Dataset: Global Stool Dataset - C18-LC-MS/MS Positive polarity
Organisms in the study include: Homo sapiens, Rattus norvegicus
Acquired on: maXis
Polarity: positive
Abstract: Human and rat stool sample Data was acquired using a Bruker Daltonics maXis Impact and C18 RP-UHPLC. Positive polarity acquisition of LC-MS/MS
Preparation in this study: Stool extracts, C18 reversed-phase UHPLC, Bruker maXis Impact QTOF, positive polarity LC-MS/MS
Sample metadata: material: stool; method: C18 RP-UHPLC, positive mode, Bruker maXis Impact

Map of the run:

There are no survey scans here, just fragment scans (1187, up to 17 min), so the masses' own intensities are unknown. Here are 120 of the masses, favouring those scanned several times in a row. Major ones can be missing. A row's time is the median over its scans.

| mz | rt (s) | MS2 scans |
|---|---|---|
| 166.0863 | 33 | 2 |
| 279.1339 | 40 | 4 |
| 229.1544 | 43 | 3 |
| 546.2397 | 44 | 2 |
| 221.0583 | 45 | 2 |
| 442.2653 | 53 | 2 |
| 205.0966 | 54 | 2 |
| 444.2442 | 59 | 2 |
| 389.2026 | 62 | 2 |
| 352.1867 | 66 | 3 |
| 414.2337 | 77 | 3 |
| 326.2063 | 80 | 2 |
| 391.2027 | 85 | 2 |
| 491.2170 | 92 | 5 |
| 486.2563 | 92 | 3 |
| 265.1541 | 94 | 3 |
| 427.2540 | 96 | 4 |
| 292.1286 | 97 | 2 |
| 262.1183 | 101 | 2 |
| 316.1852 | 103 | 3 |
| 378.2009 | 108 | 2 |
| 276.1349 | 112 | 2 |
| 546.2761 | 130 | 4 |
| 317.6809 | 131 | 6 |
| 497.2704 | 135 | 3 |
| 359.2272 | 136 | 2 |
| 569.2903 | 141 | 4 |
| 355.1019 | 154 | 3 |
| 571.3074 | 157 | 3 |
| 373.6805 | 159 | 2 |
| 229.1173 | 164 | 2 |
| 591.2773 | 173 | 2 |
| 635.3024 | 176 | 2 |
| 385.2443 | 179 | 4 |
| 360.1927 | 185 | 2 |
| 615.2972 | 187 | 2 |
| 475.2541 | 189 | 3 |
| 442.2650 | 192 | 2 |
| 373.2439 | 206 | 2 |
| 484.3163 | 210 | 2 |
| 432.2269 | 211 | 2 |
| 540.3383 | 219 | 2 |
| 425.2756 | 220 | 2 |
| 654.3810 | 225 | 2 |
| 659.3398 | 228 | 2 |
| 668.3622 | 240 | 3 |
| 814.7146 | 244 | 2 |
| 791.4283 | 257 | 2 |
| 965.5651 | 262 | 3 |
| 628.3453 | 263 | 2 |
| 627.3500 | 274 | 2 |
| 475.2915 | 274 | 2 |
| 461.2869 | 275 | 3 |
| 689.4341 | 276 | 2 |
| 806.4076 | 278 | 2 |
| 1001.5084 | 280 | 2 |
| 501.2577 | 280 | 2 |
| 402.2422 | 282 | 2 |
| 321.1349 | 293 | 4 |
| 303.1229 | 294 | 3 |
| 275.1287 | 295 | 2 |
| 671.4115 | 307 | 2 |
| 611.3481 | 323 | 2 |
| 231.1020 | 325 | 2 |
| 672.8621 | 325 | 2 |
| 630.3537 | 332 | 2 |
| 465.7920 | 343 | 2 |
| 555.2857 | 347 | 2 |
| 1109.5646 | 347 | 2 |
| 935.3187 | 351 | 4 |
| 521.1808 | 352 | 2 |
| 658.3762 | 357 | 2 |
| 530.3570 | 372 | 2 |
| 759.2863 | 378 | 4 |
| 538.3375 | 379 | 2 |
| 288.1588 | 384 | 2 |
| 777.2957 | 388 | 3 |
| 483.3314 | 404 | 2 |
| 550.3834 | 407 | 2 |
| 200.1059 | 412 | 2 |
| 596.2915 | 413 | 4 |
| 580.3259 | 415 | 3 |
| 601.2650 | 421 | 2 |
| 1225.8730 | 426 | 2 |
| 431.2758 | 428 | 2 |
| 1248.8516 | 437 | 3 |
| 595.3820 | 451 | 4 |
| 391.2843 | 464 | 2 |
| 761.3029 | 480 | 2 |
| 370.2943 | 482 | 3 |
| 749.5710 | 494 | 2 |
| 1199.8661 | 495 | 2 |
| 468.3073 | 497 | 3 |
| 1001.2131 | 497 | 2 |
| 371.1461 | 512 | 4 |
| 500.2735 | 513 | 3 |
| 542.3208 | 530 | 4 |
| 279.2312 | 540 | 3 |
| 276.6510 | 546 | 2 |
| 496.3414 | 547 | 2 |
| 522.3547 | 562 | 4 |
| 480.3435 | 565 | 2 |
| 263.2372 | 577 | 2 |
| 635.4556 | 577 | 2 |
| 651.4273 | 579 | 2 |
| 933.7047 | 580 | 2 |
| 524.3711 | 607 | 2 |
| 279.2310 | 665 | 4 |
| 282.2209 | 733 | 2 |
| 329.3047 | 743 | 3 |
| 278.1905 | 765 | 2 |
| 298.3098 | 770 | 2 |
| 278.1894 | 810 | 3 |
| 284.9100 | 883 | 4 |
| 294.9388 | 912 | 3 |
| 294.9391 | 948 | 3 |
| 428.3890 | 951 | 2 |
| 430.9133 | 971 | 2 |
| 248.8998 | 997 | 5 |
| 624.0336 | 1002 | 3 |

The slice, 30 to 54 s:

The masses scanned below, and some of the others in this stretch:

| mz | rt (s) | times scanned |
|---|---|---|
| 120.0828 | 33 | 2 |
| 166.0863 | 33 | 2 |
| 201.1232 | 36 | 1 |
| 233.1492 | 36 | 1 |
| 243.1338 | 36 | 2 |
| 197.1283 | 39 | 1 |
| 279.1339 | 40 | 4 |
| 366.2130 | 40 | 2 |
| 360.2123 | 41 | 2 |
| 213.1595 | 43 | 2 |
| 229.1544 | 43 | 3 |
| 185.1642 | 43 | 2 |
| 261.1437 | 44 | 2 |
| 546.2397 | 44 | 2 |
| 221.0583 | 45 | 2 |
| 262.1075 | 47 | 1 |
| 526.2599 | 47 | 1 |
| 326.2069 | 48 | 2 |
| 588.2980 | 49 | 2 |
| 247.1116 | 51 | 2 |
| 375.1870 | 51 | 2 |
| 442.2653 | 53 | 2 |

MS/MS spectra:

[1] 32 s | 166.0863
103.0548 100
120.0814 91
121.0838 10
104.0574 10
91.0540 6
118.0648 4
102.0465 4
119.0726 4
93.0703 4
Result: Fragments: 120.0814 C8H10N+, 103.0548 C8H7+, 91.0540 C7H7+. Composition C9H12NO2+; not identified further. (p = 1.00)

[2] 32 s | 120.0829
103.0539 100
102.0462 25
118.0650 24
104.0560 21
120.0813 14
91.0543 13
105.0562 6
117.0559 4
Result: Fragment formulas: 103.0539 C8H7+, 91.0543 C7H7+. Composition C8H10N+; not identified further. (p = 0.92)

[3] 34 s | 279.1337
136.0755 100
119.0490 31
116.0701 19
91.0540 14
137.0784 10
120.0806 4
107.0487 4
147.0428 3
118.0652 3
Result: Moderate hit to tyrosyl-proline, NC(Cc1ccc(O)cc1)C(=O)N1CCCC1C(=O)O; C14H18N2O4 as [M+H]+. The formula is firmer than the structure. Class: Organic acids and derivatives / Carboxylic acids and derivatives.

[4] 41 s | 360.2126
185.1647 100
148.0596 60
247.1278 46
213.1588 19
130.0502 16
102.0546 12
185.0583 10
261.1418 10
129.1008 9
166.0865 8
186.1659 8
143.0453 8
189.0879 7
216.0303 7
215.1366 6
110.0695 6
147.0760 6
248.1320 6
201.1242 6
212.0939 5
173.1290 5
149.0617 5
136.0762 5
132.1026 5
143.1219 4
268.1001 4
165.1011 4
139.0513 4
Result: Peaks explained: 247.1278 C10H19N2O5+, 213.1588 C11H21N2O2+, 185.1647 C10H21N2O+, 148.0596 C5H10NO4+, 130.0502 C5H8NO3+, 102.0546 C4H8NO2+. Likely formula C16H29N3O6 ([M+H]+, ion C16H30N3O6+). (p = 0.91).
Ranked candidates for C16H29N3O6 [M+H]+:
  Leu-Val-Glu, CC(C)CC(N)C(=O)NC(C(=O)NC(CCC(=O)O)C(=O)O)C(C)C 0.07
  Ile-Val-Glu, CCC(C)C(N)C(=O)NC(C(=O)NC(CCC(=O)O)C(=O)O)C(C)C 0.05
  none of these 0.88

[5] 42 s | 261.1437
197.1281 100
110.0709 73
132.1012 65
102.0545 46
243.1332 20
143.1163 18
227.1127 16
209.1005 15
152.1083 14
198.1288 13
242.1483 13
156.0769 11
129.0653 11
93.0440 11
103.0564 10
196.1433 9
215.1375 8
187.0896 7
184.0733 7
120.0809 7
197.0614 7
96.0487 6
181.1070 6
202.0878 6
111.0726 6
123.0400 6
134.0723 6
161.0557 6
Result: Mass differences fit H2O to 243.1332, CH2O2 + H2O to 197.1281, C5H7NO3 to 132.1012. Assigned ions: 243.1332 C11H19N2O4+, 197.1281 C10H17N2O2+, 132.1012 C6H14NO2+, 129.0653 C5H9N2O2+, 102.0545 C4H8NO2+, 93.0440 C5H5N2+. Likely formula C11H20N2O5 ([M+H]+, ion C11H21N2O5+). (p = 0.75) Likely class: Carboxylic acids and derivatives.

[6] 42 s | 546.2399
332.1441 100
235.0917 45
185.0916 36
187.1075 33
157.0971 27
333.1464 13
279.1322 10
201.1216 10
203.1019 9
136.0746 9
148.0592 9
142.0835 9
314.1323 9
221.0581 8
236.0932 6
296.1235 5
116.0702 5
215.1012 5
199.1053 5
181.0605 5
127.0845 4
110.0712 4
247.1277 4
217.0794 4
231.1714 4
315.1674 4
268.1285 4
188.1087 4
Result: Likely formula C22H35N5O11 ([M+H]+, ion C22H36N5O11+). (p = 0.95). Likely class: Polypeptides.
Ranked candidates for C22H35N5O11 [M+H]+:
  CC(C)C(NC(=O)C(N)CC(=O)O)C(=O)N1CCCC1C(=O)NC(CO)C(=O)NC(CCC(=O)O)C(=O)O (in silico) 0.22
  none of these 0.78

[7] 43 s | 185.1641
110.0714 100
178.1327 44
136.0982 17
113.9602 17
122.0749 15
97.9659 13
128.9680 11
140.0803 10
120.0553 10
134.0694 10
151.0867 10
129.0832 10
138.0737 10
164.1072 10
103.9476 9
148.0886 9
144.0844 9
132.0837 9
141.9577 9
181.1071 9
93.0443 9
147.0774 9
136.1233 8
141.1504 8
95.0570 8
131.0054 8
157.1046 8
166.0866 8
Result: Unassigned.

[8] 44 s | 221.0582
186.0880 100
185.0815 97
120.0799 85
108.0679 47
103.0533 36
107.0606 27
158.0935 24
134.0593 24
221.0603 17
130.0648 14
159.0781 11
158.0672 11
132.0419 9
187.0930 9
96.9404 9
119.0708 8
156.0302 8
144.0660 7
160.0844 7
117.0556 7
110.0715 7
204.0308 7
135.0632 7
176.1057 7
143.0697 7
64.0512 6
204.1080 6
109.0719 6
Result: Mass differences fit HCl to 185.0815. Likely formula C10H9ClN4 ([M+H]+, ion C10H10ClN4+). (p = 0.71).
Ranked candidates for C10H9ClN4 [M+H]+:
  4-N-(6-chloropyridazin-3-yl)benzene-1,4-diamine, Nc1ccc(Nc2ccc(Cl)nn2)cc1 0.11
  Nc1ccc(Nc2nccc(Cl)n2)cc1 (in silico) 0.05
  none of these 0.84

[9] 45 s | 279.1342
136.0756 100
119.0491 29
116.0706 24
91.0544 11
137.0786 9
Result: Formula C14H18N2O4, ion [M+H]+. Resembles tyrosyl-proline (NC(Cc1ccc(O)cc1)C(=O)N1CCCC1C(=O)O) but not peak for peak; possibly an isomer. (Organic acids and derivatives / Carboxylic acids and derivatives)

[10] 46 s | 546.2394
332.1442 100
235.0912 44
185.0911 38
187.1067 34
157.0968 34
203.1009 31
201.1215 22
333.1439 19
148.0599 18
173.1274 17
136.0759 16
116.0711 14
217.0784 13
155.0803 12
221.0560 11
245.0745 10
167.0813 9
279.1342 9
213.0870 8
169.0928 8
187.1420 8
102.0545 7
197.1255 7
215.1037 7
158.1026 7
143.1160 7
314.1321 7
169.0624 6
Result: Assigned product ions: 332.1442 C13H22N3O7+, 235.0912 C8H15N2O6+, 185.0911 C8H13N2O3+. Likely formula C22H35N5O11 ([M+H]+, ion C22H36N5O11+). (p = 0.91). Likely class: Polypeptides.
Ranked candidates for C22H35N5O11 [M+H]+:
  CC(C)C(NC(=O)C(N)CC(=O)O)C(=O)N1CCCC1C(=O)NC(CO)C(=O)NC(CCC(=O)O)C(=O)O (in silico) 0.22
  none of these 0.78

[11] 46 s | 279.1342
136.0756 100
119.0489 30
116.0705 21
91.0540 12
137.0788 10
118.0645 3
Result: Tentative: tyrosyl-proline (C14H18N2O4, [M+H]+), NC(Cc1ccc(O)cc1)C(=O)N1CCCC1C(=O)O, or a close isomer. Class: Organic acids and derivatives / Carboxylic acids and derivatives.

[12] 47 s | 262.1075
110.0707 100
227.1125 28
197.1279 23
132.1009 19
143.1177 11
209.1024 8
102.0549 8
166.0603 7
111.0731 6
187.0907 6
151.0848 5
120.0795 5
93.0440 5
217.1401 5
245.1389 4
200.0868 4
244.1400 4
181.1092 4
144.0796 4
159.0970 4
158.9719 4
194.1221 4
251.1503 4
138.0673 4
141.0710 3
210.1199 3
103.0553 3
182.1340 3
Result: Tentative composition C14H16NO4+. Another ion of the same compound would help confirm this. Some main peaks are unassigned, so the spectrum may be mixed.

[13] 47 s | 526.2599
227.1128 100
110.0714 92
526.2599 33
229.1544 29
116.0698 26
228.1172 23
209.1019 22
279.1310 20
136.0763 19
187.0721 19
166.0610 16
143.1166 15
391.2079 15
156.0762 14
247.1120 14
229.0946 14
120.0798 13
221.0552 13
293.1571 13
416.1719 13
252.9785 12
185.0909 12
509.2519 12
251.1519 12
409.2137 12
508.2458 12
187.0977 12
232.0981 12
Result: Small ions: 136.0763 C8H10NO+, 116.0698 C5H10NO2+. Possible markers: 136.0763 (tyrosine immonium).

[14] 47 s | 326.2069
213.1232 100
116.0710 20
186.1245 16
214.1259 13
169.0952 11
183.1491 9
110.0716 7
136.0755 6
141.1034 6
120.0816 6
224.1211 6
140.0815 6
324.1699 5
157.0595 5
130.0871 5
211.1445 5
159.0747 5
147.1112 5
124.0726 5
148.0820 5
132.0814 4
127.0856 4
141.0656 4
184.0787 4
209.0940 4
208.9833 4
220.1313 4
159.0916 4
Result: Fragments: 213.1232 C10H17N2O3+, 116.0710 C5H10NO2+. Likely formula C16H27N3O4 ([M+H]+, ion C16H28N3O4+). (p = 0.88).
Ranked candidates for C16H27N3O4 [M+H]+:
  Ile-Pro-Pro, CCC(C)C(N)C(=O)N1CCCC1C(=O)N1CCCC1C(=O)O 0.40
  Leu-Pro-Pro, CC(C)CC(N)C(=O)N1CCCC1C(=O)N1CCCC1C(=O)O 0.24
  none of these 0.36

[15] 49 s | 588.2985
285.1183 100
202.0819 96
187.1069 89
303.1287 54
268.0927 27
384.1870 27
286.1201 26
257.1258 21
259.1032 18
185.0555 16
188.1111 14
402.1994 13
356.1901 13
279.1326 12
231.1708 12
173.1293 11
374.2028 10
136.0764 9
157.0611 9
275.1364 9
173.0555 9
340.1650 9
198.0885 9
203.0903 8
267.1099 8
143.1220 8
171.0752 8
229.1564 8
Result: Likely formula C24H41N7O10 ([M+H]+, ion C24H42N7O10+). (p = 0.93) Likely class: Carboxylic acids and derivatives.

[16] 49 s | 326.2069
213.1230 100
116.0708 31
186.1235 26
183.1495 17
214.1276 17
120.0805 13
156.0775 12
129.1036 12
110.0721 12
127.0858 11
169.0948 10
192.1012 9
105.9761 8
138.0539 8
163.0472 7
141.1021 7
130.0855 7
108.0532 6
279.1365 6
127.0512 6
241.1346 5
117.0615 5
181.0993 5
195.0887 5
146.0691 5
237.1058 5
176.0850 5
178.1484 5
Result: Tentative composition C16H28N3O4+. (p = 0.58).
Ranked candidates for C16H27N3O4 [M+H]+:
  Ile-Pro-Pro, CCC(C)C(N)C(=O)N1CCCC1C(=O)N1CCCC1C(=O)O 0.34
  Leu-Pro-Pro, CC(C)CC(N)C(=O)N1CCCC1C(=O)N1CCCC1C(=O)O 0.08
  none of these 0.58

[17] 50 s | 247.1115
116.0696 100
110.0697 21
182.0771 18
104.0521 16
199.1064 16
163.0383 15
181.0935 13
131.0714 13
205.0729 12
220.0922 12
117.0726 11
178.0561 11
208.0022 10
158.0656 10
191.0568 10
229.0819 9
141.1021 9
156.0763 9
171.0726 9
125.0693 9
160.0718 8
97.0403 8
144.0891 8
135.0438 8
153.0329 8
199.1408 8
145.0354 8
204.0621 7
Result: Small ions: 116.0696 C5H10NO2+, 97.0403 C4H5N2O+.

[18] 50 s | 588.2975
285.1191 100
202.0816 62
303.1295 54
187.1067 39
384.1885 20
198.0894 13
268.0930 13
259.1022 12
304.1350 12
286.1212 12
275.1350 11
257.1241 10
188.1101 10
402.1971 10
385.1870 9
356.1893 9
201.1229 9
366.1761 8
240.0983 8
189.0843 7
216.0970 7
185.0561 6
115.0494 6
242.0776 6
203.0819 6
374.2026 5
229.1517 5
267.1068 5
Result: Likely formula C24H41N7O10 ([M+H]+, ion C24H42N7O10+). (p = 0.94) Likely class: Carboxylic acids and derivatives.

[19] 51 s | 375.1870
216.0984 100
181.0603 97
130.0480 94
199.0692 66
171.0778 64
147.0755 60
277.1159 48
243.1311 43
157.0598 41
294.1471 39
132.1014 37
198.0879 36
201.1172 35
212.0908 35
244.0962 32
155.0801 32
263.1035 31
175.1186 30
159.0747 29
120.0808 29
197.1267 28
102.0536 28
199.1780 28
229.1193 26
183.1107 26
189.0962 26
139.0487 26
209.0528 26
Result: Likely formula C15H26N4O7 ([M+H]+, ion C15H27N4O7+). A better scan would help confirm this. (p = 0.91).
Ranked candidates for C15H26N4O7 [M+H]+:
  Asn-Glu-Leu, CC(C)CC(NC(=O)C(CCC(=O)O)NC(=O)C(N)CC(N)=O)C(=O)O 0.12
  Asn-Glu-Ile, CCC(C)C(NC(=O)C(CCC(=O)O)NC(=O)C(N)CC(N)=O)C(=O)O 0.08
  none of these 0.80

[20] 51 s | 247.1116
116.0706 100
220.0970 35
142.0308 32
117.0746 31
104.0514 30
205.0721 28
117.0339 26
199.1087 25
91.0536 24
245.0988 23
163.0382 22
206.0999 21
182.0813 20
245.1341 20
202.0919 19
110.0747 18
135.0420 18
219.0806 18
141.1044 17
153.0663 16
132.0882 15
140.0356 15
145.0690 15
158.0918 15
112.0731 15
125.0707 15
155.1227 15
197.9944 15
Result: Mass differences fit C2H4 to 219.0806, CH4S to 199.1087. Small ions: 116.0706 C5H10NO2+.

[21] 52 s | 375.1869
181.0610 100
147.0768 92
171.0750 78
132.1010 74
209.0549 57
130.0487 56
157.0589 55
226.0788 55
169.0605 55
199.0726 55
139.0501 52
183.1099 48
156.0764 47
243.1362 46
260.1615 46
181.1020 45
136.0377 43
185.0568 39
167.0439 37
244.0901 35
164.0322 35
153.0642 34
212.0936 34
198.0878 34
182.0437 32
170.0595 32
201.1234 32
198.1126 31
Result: Likely formula C15H26N4O7 ([M+H]+, ion C15H27N4O7+). A better scan would help confirm this. (p = 0.88).
Ranked candidates for C15H26N4O7 [M+H]+:
  Asn-Glu-Leu, CC(C)CC(NC(=O)C(CCC(=O)O)NC(=O)C(N)CC(N)=O)C(=O)O 0.11
  Asn-Glu-Ile, CCC(C)C(NC(=O)C(CCC(=O)O)NC(=O)C(N)CC(N)=O)C(=O)O 0.07
  none of these 0.82

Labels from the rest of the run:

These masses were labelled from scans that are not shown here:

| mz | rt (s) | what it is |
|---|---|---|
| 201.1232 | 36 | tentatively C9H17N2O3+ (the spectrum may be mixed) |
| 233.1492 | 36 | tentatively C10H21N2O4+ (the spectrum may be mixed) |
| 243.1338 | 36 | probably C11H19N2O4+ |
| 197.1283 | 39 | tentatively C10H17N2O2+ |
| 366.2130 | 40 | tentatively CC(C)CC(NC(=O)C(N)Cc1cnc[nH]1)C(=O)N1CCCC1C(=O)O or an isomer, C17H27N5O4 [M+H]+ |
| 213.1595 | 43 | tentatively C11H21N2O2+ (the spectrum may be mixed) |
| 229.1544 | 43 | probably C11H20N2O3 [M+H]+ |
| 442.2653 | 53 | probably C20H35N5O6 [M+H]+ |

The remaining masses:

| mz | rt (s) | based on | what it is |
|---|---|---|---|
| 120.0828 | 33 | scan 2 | C8H10N+ |
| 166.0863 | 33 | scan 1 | C9H12NO2+ |
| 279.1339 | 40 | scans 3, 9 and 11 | tentatively tyrosyl-proline or an isomer, C14H18N2O4 [M+H]+ |
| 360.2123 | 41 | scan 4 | probably C16H29N3O6 [M+H]+ |
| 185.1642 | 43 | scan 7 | unassigned |
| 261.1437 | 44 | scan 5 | probably C11H20N2O5 [M+H]+ |
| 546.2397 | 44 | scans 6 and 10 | probably C22H35N5O11 [M+H]+ |
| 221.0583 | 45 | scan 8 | probably C10H9ClN4 [M+H]+ |
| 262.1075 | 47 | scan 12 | tentatively C14H16NO4+ (the spectrum may be mixed) |
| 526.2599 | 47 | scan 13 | unassigned |
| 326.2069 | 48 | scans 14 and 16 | probably C16H27N3O4 [M+H]+ |
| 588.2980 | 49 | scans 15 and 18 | probably C24H41N7O10 [M+H]+ |
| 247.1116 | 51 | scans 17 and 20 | unassigned |
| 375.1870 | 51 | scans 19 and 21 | probably C15H26N4O7 [M+H]+ |